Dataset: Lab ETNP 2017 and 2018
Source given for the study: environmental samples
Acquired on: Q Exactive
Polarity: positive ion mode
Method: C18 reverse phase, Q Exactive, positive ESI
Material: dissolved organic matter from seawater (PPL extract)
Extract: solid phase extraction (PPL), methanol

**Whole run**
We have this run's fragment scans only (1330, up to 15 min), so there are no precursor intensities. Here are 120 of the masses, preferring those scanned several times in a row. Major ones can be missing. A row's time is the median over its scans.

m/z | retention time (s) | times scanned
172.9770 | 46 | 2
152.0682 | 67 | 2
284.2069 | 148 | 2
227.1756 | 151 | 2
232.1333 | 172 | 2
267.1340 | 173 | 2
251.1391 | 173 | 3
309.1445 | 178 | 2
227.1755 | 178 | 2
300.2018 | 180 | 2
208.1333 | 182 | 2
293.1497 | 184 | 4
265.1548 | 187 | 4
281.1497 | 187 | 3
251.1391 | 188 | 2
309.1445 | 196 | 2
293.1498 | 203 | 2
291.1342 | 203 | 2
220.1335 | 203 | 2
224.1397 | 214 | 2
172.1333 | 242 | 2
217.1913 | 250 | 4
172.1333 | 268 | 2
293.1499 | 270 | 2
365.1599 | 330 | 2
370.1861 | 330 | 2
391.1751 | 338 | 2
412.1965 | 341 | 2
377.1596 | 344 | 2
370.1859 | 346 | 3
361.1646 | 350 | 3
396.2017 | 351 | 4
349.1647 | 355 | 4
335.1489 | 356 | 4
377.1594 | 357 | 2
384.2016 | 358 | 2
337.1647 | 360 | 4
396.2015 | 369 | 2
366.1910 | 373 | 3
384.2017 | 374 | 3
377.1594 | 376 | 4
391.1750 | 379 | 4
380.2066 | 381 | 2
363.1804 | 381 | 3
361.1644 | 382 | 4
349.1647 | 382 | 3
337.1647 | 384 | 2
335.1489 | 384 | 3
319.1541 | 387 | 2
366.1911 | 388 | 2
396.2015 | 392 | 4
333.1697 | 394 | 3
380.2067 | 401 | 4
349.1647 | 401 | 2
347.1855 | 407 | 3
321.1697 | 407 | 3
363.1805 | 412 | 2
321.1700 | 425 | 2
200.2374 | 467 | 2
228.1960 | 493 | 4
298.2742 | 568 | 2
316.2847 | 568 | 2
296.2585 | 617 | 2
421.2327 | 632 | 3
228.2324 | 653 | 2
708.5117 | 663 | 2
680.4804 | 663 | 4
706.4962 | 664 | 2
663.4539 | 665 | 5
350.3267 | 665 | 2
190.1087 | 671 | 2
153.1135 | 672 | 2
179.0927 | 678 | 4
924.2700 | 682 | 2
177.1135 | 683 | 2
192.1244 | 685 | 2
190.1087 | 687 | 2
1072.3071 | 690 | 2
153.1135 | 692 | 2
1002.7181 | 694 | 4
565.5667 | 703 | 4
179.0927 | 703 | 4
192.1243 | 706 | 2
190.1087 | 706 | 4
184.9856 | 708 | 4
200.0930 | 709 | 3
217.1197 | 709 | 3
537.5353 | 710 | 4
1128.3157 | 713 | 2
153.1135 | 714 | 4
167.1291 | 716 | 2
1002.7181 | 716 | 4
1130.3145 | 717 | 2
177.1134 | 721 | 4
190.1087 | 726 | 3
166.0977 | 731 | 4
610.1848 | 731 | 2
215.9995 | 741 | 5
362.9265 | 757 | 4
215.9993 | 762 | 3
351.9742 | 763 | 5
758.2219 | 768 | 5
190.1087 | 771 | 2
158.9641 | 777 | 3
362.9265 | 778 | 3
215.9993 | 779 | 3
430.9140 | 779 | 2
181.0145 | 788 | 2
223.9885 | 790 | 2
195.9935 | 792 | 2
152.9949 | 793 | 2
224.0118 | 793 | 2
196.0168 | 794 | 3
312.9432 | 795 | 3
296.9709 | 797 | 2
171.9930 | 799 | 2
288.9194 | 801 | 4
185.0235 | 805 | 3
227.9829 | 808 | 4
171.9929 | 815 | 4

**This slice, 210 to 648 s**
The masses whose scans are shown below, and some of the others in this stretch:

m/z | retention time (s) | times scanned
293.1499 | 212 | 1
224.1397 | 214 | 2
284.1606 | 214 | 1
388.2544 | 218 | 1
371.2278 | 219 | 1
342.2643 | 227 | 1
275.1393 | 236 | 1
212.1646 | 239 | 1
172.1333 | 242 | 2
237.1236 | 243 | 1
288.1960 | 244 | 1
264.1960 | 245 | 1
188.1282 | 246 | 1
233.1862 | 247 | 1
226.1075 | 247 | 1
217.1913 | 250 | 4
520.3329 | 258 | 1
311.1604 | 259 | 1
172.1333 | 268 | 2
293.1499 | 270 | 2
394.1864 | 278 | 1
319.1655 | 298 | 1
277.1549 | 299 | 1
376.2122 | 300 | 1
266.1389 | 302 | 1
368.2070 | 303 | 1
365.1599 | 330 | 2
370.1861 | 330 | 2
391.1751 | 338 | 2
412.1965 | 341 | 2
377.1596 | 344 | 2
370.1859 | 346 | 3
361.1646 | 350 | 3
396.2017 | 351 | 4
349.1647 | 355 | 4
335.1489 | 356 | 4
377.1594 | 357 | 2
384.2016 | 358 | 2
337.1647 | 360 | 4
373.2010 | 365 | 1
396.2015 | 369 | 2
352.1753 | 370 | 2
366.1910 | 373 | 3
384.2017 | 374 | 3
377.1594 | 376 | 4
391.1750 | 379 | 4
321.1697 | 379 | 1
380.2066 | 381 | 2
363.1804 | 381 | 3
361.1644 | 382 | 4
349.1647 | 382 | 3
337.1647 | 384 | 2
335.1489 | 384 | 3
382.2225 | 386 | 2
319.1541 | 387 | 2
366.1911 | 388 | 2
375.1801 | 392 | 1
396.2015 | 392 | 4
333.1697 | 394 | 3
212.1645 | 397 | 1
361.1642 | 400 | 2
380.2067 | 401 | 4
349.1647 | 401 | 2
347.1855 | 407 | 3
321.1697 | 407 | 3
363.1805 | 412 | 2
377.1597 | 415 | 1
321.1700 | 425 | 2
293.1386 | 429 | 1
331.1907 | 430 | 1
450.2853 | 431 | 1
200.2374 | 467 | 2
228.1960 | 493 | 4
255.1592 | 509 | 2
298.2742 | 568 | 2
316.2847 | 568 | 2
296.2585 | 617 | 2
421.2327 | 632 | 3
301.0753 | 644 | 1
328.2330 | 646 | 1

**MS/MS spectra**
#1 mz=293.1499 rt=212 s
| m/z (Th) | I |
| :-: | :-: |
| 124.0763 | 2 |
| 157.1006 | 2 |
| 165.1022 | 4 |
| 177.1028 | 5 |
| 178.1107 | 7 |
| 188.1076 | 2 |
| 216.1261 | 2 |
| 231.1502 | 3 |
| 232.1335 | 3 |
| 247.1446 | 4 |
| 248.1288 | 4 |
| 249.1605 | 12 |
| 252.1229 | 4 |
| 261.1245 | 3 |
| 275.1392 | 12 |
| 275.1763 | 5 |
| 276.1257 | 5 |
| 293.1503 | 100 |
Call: The ion is C15H21N2O4+.
Ranked candidates for C15H20N2O4 [M+H]+: Epiderstatin, CC1CC(C)C(O)=NC1=CC(=O)CC1CC(=O)N=C(O)C1 (0.26); Bripiodionen, CC(C)C1OC(=C2C(=O)C(CC(N)=O)N=C2O)C=CC1C (0.07); CCC1(O)C(=O)OCc2c1cc(C(=N)C(C)(C)C)[nH]c2=O (0.05); something else (0.62)
Peak formulas, by exact mass: 293.1503 = C15H21N2O4+ precursor; 275.1392 = C15H19N2O3+ (loss of H2O); 261.1245 = C14H17N2O3+ (loss of CH4O); 252.1229 = C13H18NO4+ (loss of C2H3N); 249.1605 = C14H21N2O2+ (loss of CO2); 248.1288 = C14H18NO3+ (loss of CH3NO); 247.1446 = C14H19N2O2+ (loss of CH2O2); 232.1335 = C14H18NO2+ (loss of CH3NO2); 231.1502 = C14H19N2O+ (loss of CH2O3); 216.1261 = C13H16N2O+•; 188.1076 = C12H14NO+; 178.1107 = C10H14N2O+•; 177.1028 = C10H13N2O+; 165.1022 = C9H13N2O+; 157.1006 = C12H13+; 124.0763 = C7H10NO+

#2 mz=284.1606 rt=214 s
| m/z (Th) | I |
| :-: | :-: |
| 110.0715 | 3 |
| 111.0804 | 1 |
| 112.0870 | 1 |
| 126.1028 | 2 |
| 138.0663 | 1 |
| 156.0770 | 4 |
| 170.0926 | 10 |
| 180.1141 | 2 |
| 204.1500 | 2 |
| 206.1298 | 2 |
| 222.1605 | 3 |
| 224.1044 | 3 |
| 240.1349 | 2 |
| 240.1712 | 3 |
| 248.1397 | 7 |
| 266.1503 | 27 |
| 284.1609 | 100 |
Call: Ion formula probably C13H22N3O4+.
Peak formulas, by exact mass: 284.1609 = C13H22N3O4+ precursor; 266.1503 = C13H20N3O3+ (loss of H2O); 248.1397 = C13H18N3O2+ (loss of 2 H2O); 240.1712 = C12H22N3O2+ (loss of CO2); 240.1349 = C11H18N3O3+ (loss of C2H4O); 224.1044 = C12H16O4+•; 222.1605 = C12H20N3O+ (loss of CH2O3); 206.1298 = C11H16N3O+ (loss of C2H6O3); 204.1500 = C12H18N3+ (loss of CH4O4); 180.1141 = C9H14N3O+; 170.0926 = C7H12N3O2+; 156.0770 = C6H10N3O2+; 138.0663 = C6H8N3O+; 126.1028 = C6H12N3+; 112.0870 = C5H10N3+; 111.0804 = C7H11O+; 110.0715 = C5H8N3+

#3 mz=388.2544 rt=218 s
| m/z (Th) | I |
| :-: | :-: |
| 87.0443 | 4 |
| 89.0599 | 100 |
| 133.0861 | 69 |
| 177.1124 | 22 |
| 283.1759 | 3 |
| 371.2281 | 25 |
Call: C16H34O9, seen as [M+NH4]+; assigned to Octaethylene glycol, OCCOCCOCCOCCOCCOCCOCCOCCO.
Ranked candidates for C16H34O9 [M+NH4]+: Octaethylene glycol, OCCOCCOCCOCCOCCOCCOCCOCCO (0.91); something else (0.09)
Peak formulas, by exact mass: 371.2281 = C16H35O9+ (loss of NH3); 177.1124 = C8H17O4+ (piece *CCOCCOCCOCCO); 133.0861 = C6H13O3+ (piece *CCOCCOCCO); 89.0599 = C4H9O2+ (piece *CCOCCO); 87.0443 = C4H7O2+

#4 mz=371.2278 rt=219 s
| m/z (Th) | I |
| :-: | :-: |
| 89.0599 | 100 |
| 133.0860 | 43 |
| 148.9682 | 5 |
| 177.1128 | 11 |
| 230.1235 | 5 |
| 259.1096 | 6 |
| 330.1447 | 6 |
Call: Appears at about the same time as scan 3, and the two masses fit one molecule, C16H34O9, as [M+NH4]+ there and [M+H]+ here. C16H34O9, seen as [M+H]+; assigned to Octaethylene glycol, OCCOCCOCCOCCOCCOCCOCCOCCO.
Ranked candidates for C16H34O9 [M+H]+: Octaethylene glycol, OCCOCCOCCOCCOCCOCCOCCOCCO (0.90); something else (0.10)
Peak formulas, by exact mass: 177.1128 = C8H17O4+ (piece *CCOCCOCCOCCO); 133.0860 = C6H13O3+ (piece *CCOCCOCCO); 89.0599 = C4H9O2+ (piece *CCOCCO)

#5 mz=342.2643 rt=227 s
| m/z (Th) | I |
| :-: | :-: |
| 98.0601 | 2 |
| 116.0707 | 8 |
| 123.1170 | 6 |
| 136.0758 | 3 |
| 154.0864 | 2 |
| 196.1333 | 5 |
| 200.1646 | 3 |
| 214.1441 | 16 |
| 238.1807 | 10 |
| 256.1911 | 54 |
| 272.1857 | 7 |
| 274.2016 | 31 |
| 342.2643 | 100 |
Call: Ion formula probably C19H36NO4+.
Peak formulas, by exact mass: 342.2643 = C19H36NO4+ precursor; 274.2016 = C14H28NO4+ (loss of C5H8); 272.1857 = C14H26NO4+ (loss of C5H10); 256.1911 = C14H26NO3+ (loss of C5H10O); 238.1807 = C14H24NO2+; 214.1441 = C11H20NO3+; 200.1646 = C11H22NO2+; 196.1333 = C11H18NO2+; 136.0758 = C8H10NO+; 123.1170 = C9H15+; 116.0707 = C5H10NO2+; 98.0601 = C5H8NO+

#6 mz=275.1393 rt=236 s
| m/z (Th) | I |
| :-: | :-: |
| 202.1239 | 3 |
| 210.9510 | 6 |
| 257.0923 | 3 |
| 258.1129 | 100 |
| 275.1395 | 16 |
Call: The ion is C15H19N2O3+.
Peak formulas, by exact mass: 275.1395 = C15H19N2O3+ precursor; 258.1129 = C15H16NO3+ (loss of NH3)

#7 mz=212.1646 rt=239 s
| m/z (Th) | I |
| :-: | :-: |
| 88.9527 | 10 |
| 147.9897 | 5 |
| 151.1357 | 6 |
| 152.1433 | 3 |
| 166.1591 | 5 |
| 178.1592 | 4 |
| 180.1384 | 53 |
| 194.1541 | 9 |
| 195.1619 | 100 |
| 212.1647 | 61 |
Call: The ion is C12H22NO2+.
Peak formulas, by exact mass: 212.1647 = C12H22NO2+ precursor; 194.1541 = C12H20NO+ (loss of H2O); 180.1384 = C11H18NO+ (loss of CH4O); 166.1591 = C11H20N+ (loss of CH2O2)

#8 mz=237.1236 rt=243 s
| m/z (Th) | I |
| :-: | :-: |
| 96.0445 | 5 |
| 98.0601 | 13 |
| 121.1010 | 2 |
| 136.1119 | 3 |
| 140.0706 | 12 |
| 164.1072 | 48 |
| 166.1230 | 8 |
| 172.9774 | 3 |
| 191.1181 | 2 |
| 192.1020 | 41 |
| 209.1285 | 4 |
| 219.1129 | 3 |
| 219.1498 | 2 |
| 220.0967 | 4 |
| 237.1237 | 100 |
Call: The ion is C12H17N2O3+.
Peak formulas, by exact mass: 237.1237 = C12H17N2O3+ precursor; 220.0967 = C12H14NO3+ (loss of NH3); 219.1129 = C12H15N2O2+ (loss of H2O); 209.1285 = C11H17N2O2+ (loss of CO); 192.1020 = C11H14NO2+ (loss of CH3NO); 191.1181 = C11H15N2O+ (loss of CH2O2); 166.1230 = C10H16NO+ (loss of C2HNO2); 164.1072 = C10H14NO+ (loss of C2H3NO2); 140.0706 = C7H10NO2+ (loss of C5H7NO); 136.1119 = C9H14N+; 121.1010 = C9H13+; 98.0601 = C5H8NO+; 96.0445 = C5H6NO+

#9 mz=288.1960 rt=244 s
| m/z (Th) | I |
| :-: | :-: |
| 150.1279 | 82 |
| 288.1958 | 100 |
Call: The ion is C18H26NO2+.
Peak formulas, by exact mass: 288.1958 = C18H26NO2+ precursor; 150.1279 = C10H16N+

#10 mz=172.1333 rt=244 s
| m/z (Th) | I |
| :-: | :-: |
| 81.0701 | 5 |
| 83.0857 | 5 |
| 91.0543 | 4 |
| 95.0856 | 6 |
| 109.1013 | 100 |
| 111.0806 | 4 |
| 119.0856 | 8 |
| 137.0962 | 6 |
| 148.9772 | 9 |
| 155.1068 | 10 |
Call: The ion is C9H18NO2+.
Peak formulas, by exact mass: 155.1068 = C9H15O2+ (loss of NH3); 137.0962 = C9H13O+ (loss of H2O + NH3); 119.0856 = C9H11+ (loss of 2 H2O + NH3); 109.1013 = C8H13+ (loss of CH5NO2); 95.0856 = C7H11+ (loss of C2H7NO2); 83.0857 = C6H11+ (loss of C3H7NO2); 81.0701 = C6H9+ (loss of C3H9NO2)

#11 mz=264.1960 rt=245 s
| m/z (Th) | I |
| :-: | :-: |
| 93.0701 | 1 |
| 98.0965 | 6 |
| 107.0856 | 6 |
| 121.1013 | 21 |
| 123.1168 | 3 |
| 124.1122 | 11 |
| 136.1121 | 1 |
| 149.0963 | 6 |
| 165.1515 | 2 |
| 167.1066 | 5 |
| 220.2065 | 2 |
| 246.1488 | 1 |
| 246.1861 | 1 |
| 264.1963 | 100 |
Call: The ion is C16H26NO2+.
Peak formulas, by exact mass: 264.1963 = C16H26NO2+ precursor; 246.1861 = C16H24NO+ (loss of H2O); 220.2065 = C15H26N+ (loss of CO2); 167.1066 = C10H15O2+ (loss of C6H11N); 149.0963 = C10H13O+; 136.1121 = C9H14N+; 124.1122 = C8H14N+; 123.1168 = C9H15+; 121.1013 = C9H13+; 107.0856 = C8H11+; 98.0965 = C6H12N+

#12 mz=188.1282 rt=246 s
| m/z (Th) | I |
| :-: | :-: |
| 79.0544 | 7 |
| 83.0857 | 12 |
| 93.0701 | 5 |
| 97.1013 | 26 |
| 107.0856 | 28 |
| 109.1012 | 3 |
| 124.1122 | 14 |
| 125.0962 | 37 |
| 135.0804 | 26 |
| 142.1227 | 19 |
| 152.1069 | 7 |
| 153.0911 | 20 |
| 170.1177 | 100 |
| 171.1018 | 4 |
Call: Likely formula C9H17NO3 ([M+H]+, ion C9H18NO3+). Likely class: Fatty Acyls.
Ranked candidates for C9H17NO3 [M+H]+: 9-amino-9-oxononanoic acid, NC(=O)CCCCCCCC(=O)O (0.33); 8-amino-7-oxononanoic acid, CC(N)C(=O)CCCCCC(=O)O (0.07); 8-amino-2-methyl-8-oxooctanoic acid, CC(CCCCCC(N)=O)C(=O)O (0.05); something else (0.55)
Peak formulas, by exact mass: 171.1018 = C9H15O3+ (loss of NH3); 170.1177 = C9H16NO2+ (loss of H2O); 153.0911 = C9H13O2+ (loss of H2O + NH3); 152.1069 = C9H14NO+ (loss of 2 H2O); 142.1227 = C8H16NO+ (loss of CH2O2); 135.0804 = C9H11O+ (loss of 2 H2O + NH3); 125.0962 = C8H13O+ (loss of CH5NO2); 124.1122 = C8H14N+ (loss of CH2O2 + H2O); 107.0856 = C8H11+; 97.1013 = C7H13+ (loss of C2H5NO3); 93.0701 = C7H9+; 83.0857 = C6H11+; 79.0544 = C6H7+

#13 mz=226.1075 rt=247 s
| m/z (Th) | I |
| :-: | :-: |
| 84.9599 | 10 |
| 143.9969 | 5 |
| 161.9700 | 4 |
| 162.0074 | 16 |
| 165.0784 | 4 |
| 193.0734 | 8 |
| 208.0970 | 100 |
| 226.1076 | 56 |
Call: Likely formula C11H15NO4 ([M+H]+, ion C11H16NO4+).
Peak formulas, by exact mass: 226.1076 = C11H16NO4+ precursor; 208.0970 = C11H14NO3+ (loss of H2O)

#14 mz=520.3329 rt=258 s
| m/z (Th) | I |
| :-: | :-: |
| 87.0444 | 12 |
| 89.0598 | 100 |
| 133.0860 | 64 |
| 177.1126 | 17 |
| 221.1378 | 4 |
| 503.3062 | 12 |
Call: [M+NH4]+, C22H46O12, OCCOCCOCCOCCOCCOCCOCCOCCOCCOCCOCCO, undecaethylene glycol [level 2].
Peak formulas, by exact mass: 503.3062 = C22H47O12+ (loss of NH3); 221.1378 = C10H21O5+ (piece *CCOCCOCCOCCOCCO); 177.1126 = C8H17O4+ (piece *CCOCCOCCOCCO); 133.0860 = C6H13O3+ (piece *CCOCCOCCO); 89.0598 = C4H9O2+ (piece *CCOCCO); 87.0444 = C4H7O2+

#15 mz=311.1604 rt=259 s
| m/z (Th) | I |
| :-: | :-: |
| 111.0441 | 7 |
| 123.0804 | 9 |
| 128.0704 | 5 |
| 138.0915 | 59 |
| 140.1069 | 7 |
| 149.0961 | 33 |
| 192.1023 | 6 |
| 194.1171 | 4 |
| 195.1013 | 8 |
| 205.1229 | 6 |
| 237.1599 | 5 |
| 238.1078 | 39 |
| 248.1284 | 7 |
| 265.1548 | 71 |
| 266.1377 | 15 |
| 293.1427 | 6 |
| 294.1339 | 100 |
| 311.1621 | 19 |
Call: The ion is C15H23N2O5+.
Peak formulas, by exact mass: 311.1621 = C15H23N2O5+ precursor; 294.1339 = C15H20NO5+ (loss of NH3); 265.1548 = C14H21N2O3+ (loss of CH2O2); 248.1284 = C14H18NO3+ (loss of CH5NO2); 238.1078 = C12H16NO4+ (loss of C3H7NO); 237.1599 = C13H21N2O2+ (loss of C2H2O3); 205.1229 = C13H17O2+; 195.1013 = C11H15O3+; 192.1023 = C11H14NO2+; 149.0961 = C10H13O+; 140.1069 = C8H14NO+; 138.0915 = C8H12NO+; 128.0704 = C6H10NO2+; 123.0804 = C8H11O+; 111.0441 = C6H7O2+

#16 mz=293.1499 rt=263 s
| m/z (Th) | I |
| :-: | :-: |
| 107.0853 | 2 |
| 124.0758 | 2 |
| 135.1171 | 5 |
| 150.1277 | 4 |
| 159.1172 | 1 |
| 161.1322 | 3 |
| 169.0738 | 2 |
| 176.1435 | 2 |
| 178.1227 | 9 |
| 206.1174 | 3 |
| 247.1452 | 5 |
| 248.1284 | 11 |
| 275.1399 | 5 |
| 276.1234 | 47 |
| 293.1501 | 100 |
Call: The ion is C15H21N2O4+.
Peak formulas, by exact mass: 293.1501 = C15H21N2O4+ precursor; 276.1234 = C15H18NO4+ (loss of NH3); 275.1399 = C15H19N2O3+ (loss of H2O); 248.1284 = C14H18NO3+ (loss of CH3NO); 247.1452 = C14H19N2O2+ (loss of CH2O2); 206.1174 = C12H16NO2+ (loss of C3H5NO2); 178.1227 = C11H16NO+; 161.1322 = C12H17+; 150.1277 = C10H16N+; 135.1171 = C10H15+; 107.0853 = C8H11+

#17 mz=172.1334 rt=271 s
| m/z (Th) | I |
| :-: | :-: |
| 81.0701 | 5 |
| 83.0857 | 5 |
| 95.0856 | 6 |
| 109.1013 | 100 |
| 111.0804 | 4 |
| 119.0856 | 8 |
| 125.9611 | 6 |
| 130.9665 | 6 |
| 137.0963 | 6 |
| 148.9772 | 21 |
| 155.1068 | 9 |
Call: Likely formula C9H14O2 ([M+NH4]+, ion C9H18NO2+).
Peak formulas, by exact mass: 155.1068 = C9H15O2+ (loss of NH3); 137.0963 = C9H13O+ (loss of H2O + NH3); 119.0856 = C9H11+ (loss of 2 H2O + NH3); 111.0804 = C7H11O+ (loss of C2H7NO); 109.1013 = C8H13+ (loss of CH5NO2); 95.0856 = C7H11+ (loss of C2H7NO2); 83.0857 = C6H11+ (loss of C3H7NO2); 81.0701 = C6H9+ (loss of C3H9NO2)

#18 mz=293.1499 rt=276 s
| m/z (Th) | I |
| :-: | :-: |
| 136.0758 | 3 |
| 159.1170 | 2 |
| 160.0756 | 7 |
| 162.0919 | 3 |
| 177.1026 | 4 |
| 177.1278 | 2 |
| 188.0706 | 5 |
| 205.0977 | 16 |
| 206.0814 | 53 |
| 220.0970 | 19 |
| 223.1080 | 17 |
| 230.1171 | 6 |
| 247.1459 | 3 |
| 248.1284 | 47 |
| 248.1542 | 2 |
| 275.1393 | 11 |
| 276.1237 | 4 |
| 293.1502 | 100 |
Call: The ion is C15H21N2O4+.
Peak formulas, by exact mass: 293.1502 = C15H21N2O4+ precursor; 276.1237 = C15H18NO4+ (loss of NH3); 275.1393 = C15H19N2O3+ (loss of H2O); 248.1284 = C14H18NO3+ (loss of CH3NO); 230.1171 = C14H16NO2+ (loss of CH5NO2); 223.1080 = C11H15N2O3+ (loss of C4H6O); 220.0970 = C12H14NO3+ (loss of C3H7NO); 206.0814 = C11H12NO3+ (loss of C4H9NO); 205.0977 = C11H13N2O2+ (loss of C4H8O2); 188.0706 = C11H10NO2+; 177.1278 = C12H17O+; 177.1026 = C10H13N2O+; 162.0919 = C10H12NO+; 160.0756 = C10H10NO+; 159.1170 = C12H15+; 136.0758 = C8H10NO+

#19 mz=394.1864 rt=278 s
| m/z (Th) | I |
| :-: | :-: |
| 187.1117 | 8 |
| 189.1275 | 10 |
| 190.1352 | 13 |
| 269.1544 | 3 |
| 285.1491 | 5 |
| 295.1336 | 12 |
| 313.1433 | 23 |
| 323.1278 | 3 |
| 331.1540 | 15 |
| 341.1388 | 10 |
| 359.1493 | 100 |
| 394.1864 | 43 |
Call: The ion is C20H28NO7+.
Peak formulas, by exact mass: 394.1864 = C20H28NO7+ precursor; 359.1493 = C20H23O6+ (loss of H2O + NH3); 341.1388 = C20H21O5+ (loss of 2 H2O + NH3); 331.1540 = C19H23O5+ (loss of CH5NO2); 313.1433 = C19H21O4+; 295.1336 = C19H19O3+; 285.1491 = C18H21O3+; 190.1352 = C13H18O+•; 189.1275 = C13H17O+; 187.1117 = C13H15O+

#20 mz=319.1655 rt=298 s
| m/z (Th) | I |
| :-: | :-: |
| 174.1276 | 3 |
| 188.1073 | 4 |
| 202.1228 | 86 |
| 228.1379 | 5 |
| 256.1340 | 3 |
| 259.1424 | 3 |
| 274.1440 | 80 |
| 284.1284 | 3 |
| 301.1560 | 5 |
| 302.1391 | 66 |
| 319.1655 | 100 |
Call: Likely formula C17H22N2O4 ([M+H]+, ion C17H23N2O4+).
Peak formulas, by exact mass: 319.1655 = C17H23N2O4+ precursor; 302.1391 = C17H20NO4+ (loss of NH3); 274.1440 = C16H20NO3+ (loss of CH3NO); 228.1379 = C15H18NO+ (loss of C2H5NO3); 202.1228 = C13H16NO+; 188.1073 = C12H14NO+

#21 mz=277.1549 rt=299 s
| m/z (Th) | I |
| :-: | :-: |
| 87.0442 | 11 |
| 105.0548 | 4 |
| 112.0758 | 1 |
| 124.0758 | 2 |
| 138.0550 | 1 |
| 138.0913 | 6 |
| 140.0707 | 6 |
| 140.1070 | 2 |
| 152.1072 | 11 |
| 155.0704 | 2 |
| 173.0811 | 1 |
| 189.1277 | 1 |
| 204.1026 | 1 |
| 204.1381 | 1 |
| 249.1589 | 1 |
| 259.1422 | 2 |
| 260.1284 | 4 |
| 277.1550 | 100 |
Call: The ion is C15H21N2O3+.
Peak formulas, by exact mass: 277.1550 = C15H21N2O3+ precursor; 260.1284 = C15H18NO3+ (loss of NH3); 204.1381 = C13H18NO+ (loss of C2H3NO2); 204.1026 = C12H14NO2+ (loss of C3H7NO); 189.1277 = C13H17O+ (loss of C2H4N2O2); 155.0704 = C8H11O3+; 152.1072 = C9H14NO+; 140.1070 = C8H14NO+; 140.0707 = C7H10NO2+; 138.0913 = C8H12NO+; 138.0550 = C7H8NO2+; 124.0758 = C7H10NO+; 112.0758 = C6H10NO+; 105.0548 = C4H9O3+; 87.0442 = C4H7O2+

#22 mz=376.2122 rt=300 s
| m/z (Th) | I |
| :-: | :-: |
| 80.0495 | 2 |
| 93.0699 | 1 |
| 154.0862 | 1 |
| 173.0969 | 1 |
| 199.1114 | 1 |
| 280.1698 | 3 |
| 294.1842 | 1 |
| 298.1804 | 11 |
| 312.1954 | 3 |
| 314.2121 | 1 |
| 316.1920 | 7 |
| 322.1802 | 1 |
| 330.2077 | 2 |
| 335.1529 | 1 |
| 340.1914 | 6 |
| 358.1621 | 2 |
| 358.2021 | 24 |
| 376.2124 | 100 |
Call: Likely formula C21H29NO5 ([M+H]+, ion C21H30NO5+).
Peak formulas, by exact mass: 376.2124 = C21H30NO5+ precursor; 358.2021 = C21H28NO4+ (loss of H2O); 340.1914 = C21H26NO3+ (loss of 2 H2O); 322.1802 = C21H24NO2+ (loss of 3 H2O); 316.1920 = C19H26NO3+ (loss of C2H4O2); 314.2121 = C20H28NO2+ (loss of CH2O3); 312.1954 = C20H26NO2+ (loss of CH2O2 + H2O); 298.1804 = C19H24NO2+ (loss of C2H6O3); 280.1698 = C19H22NO+; 199.1114 = C14H15O+; 80.0495 = C5H6N+

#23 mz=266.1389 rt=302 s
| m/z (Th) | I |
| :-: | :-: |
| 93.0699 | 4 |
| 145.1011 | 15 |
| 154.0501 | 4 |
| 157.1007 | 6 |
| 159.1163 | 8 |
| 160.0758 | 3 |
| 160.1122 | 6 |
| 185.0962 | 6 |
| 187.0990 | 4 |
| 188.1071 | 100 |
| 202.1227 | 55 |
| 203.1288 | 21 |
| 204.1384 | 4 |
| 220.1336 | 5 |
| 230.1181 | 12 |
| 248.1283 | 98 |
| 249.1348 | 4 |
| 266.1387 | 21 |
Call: The ion is C14H20NO4+.
Peak formulas, by exact mass: 266.1387 = C14H20NO4+ precursor; 248.1283 = C14H18NO3+ (loss of H2O); 230.1181 = C14H16NO2+ (loss of 2 H2O); 220.1336 = C13H18NO2+ (loss of CH2O2); 204.1384 = C13H18NO+ (loss of CH2O3); 202.1227 = C13H16NO+ (loss of CH2O2 + H2O); 188.1071 = C12H14NO+ (loss of C2H6O3); 185.0962 = C13H13O+; 160.1122 = C11H14N+; 159.1163 = C12H15+; 157.1007 = C12H13+; 145.1011 = C11H13+; 93.0699 = C7H9+

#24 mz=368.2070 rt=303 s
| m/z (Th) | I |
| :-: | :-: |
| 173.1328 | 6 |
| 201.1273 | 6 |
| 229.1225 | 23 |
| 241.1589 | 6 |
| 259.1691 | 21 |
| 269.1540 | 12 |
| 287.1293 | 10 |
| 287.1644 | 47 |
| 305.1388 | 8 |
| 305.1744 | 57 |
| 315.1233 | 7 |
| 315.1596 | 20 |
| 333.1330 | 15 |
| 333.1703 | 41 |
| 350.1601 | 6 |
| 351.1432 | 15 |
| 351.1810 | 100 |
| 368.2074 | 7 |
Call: Likely formula C19H26O6 ([M+NH4]+, ion C19H30NO6+).
Peak formulas, by exact mass: 368.2074 = C19H30NO6+ precursor; 351.1810 = C19H27O6+ (loss of NH3); 333.1703 = C19H25O5+ (loss of H2O + NH3); 315.1596 = C19H23O4+ (loss of 2 H2O + NH3); 305.1744 = C18H25O4+ (loss of CH5NO2); 305.1388 = C17H21O5+; 287.1644 = C18H23O3+; 269.1540 = C18H21O2+; 259.1691 = C17H23O2+; 241.1589 = C17H21O+; 201.1273 = C14H17O+; 173.1328 = C13H17+

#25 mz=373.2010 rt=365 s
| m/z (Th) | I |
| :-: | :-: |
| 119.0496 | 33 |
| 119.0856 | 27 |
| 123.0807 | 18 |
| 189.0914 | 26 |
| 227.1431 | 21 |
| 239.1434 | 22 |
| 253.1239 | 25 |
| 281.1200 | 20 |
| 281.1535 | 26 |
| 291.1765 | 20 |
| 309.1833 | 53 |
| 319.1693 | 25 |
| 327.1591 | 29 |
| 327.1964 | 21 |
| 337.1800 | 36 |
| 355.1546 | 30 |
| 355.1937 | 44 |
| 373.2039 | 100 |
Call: The ion is C22H29O5+.
Peak formulas, by exact mass: 373.2039 = C22H29O5+ precursor; 337.1800 = C22H25O3+ (loss of 2 H2O); 327.1964 = C21H27O3+ (loss of CH2O2); 327.1591 = C20H23O4+ (loss of C2H6O); 319.1693 = C22H23O2+ (loss of 3 H2O); 281.1535 = C19H21O2+ (loss of C3H8O3); 239.1434 = C17H19O+; 227.1431 = C16H19O+; 189.0914 = C12H13O2+; 123.0807 = C8H11O+; 119.0856 = C9H11+; 119.0496 = C8H7O+

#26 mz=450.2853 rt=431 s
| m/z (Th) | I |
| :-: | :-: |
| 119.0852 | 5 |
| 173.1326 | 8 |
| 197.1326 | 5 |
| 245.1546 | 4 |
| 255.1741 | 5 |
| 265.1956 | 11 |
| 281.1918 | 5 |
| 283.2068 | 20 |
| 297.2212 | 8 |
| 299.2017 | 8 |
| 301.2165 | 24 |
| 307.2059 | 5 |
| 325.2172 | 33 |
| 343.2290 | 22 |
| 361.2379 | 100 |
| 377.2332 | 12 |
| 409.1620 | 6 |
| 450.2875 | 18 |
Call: Ion formula probably C25H40NO6+.
Peak formulas, by exact mass: 450.2875 = C25H40NO6+ precursor; 377.2332 = C22H33O5+ (loss of C3H7NO); 361.2379 = C22H33O4+ (loss of C3H7NO2); 325.2172 = C22H29O2+; 307.2059 = C22H27O+; 301.2165 = C20H29O2+; 299.2017 = C20H27O2+; 297.2212 = C21H29O+; 283.2068 = C20H27O+; 255.1741 = C18H23O+; 245.1546 = C16H21O2+; 197.1326 = C15H17+; 173.1326 = C13H17+; 119.0852 = C9H11+

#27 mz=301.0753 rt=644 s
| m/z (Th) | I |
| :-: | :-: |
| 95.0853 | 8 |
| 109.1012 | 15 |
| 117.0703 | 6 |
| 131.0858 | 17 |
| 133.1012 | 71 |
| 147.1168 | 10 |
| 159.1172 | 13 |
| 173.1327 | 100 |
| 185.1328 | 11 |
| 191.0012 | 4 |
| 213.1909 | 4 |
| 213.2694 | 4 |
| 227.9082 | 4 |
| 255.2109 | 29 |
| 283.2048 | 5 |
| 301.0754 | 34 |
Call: Ion formula probably C18H15NaOP+. This ion alone may not settle the call.

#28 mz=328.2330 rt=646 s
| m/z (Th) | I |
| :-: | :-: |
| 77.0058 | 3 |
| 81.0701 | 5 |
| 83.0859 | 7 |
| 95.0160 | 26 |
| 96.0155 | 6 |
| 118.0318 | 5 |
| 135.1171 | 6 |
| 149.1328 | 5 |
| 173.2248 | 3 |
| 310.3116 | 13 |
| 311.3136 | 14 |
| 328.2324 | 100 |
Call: By mass alone: 83.0859 C6H11+, 81.0701 C6H9+.

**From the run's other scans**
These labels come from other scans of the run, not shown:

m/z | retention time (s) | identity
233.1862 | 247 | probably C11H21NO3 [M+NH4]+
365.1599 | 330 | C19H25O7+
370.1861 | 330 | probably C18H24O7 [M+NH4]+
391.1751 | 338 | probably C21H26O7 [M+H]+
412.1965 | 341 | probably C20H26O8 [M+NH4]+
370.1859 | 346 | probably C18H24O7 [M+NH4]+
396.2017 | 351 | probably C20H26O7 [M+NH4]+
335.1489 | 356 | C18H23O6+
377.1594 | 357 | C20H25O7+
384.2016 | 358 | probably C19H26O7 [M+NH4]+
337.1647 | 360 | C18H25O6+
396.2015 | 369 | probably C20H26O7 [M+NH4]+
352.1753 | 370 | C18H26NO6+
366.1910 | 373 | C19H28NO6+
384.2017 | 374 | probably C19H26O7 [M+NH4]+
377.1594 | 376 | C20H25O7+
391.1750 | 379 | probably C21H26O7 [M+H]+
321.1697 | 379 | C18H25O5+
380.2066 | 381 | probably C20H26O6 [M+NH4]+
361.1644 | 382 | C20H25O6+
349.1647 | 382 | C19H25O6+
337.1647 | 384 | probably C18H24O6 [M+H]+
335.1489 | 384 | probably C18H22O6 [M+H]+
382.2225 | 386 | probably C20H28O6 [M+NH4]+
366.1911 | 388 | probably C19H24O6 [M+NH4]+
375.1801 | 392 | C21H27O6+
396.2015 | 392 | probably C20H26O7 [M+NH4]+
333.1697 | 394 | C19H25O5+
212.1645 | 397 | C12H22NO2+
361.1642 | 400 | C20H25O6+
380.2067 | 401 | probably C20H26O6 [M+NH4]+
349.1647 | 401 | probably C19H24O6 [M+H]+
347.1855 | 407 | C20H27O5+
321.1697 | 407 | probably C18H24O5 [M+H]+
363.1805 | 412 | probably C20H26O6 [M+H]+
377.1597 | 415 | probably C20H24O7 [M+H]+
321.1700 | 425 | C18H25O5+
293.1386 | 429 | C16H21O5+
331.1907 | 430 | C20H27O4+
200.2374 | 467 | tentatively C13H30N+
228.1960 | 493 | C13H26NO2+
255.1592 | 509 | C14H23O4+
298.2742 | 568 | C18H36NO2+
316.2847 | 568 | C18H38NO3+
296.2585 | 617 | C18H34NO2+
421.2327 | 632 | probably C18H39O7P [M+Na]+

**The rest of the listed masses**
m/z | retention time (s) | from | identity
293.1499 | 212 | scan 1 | C15H21N2O4+
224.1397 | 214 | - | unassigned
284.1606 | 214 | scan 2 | tentatively C13H22N3O4+
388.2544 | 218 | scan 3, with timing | probably [M+NH4]+ of the molecule that gives 371.2278 (Octaethylene glycol), usually a lab contaminant
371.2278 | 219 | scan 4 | Octaethylene glycol, C16H34O9 [M+H]+, usually a lab contaminant
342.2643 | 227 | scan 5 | tentatively C19H36NO4+
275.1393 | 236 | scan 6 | C15H19N2O3+
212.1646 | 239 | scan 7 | C12H22NO2+
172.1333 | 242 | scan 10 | C9H18NO2+
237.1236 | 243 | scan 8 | C12H17N2O3+
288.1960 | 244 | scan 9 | C18H26NO2+
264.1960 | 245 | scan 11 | C16H26NO2+
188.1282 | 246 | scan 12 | probably C9H17NO3 [M+H]+
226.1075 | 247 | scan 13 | probably C11H15NO4 [M+H]+
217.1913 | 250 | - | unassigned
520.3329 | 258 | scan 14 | putatively undecaethylene glycol, C22H46O12 [M+NH4]+, usually a lab contaminant
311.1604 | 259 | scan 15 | C15H23N2O5+
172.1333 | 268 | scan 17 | probably C9H14O2 [M+NH4]+
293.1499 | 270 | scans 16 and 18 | C15H21N2O4+
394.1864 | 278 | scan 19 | C20H28NO7+
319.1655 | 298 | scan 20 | probably C17H22N2O4 [M+H]+
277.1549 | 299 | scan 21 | C15H21N2O3+
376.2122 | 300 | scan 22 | probably C21H29NO5 [M+H]+
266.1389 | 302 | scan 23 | C14H20NO4+
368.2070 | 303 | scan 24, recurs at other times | probably C19H26O6 [M+NH4]+ (perhaps background, or a peak's tail)
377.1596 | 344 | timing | probably [M+H-H2O]+ of the molecule that gives 412.1965 (C20H26O8)
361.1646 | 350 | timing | probably [M+H-H2O]+ of the molecule that gives 396.2017 (C20H26O7)
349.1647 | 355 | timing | probably [M+H-H2O]+ of the molecule that gives 384.2016 (C19H26O7)
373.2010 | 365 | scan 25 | C22H29O5+
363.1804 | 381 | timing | probably [M+H]+ of the molecule that gives 380.2066 (C20H26O6)
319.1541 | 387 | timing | probably [M+H-H2O]+ of the molecule that gives 337.1647 (C18H24O6)
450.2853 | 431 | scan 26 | tentatively C25H40NO6+
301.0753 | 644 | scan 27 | tentatively C18H15NaOP+
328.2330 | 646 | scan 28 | unassigned

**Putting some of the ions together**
- At 219 s, 2 masses probably come from one molecule, Octaethylene glycol (C16H34O9), usually a lab contaminant: 371.2278 [M+H]+ and 388.2544 [M+NH4]+.
- At 341 s, 2 masses probably come from one molecule, C20H26O8: 412.1965 [M+NH4]+ and 377.1596 [M+H-H2O]+.
- At 351 s, 2 masses probably come from one molecule, C20H26O7: 396.2017 [M+NH4]+ and 361.1646 [M+H-H2O]+.
- At 358 s, 2 masses probably come from one molecule, C19H26O7: 384.2016 [M+NH4]+ and 349.1647 [M+H-H2O]+.
- At 381 s, 2 masses probably come from one molecule, C20H26O6: 380.2066 [M+NH4]+ and 363.1804 [M+H]+.
- At 384 s, 2 masses probably come from one molecule, C18H24O6: 337.1647 [M+H]+ and 319.1541 [M+H-H2O]+.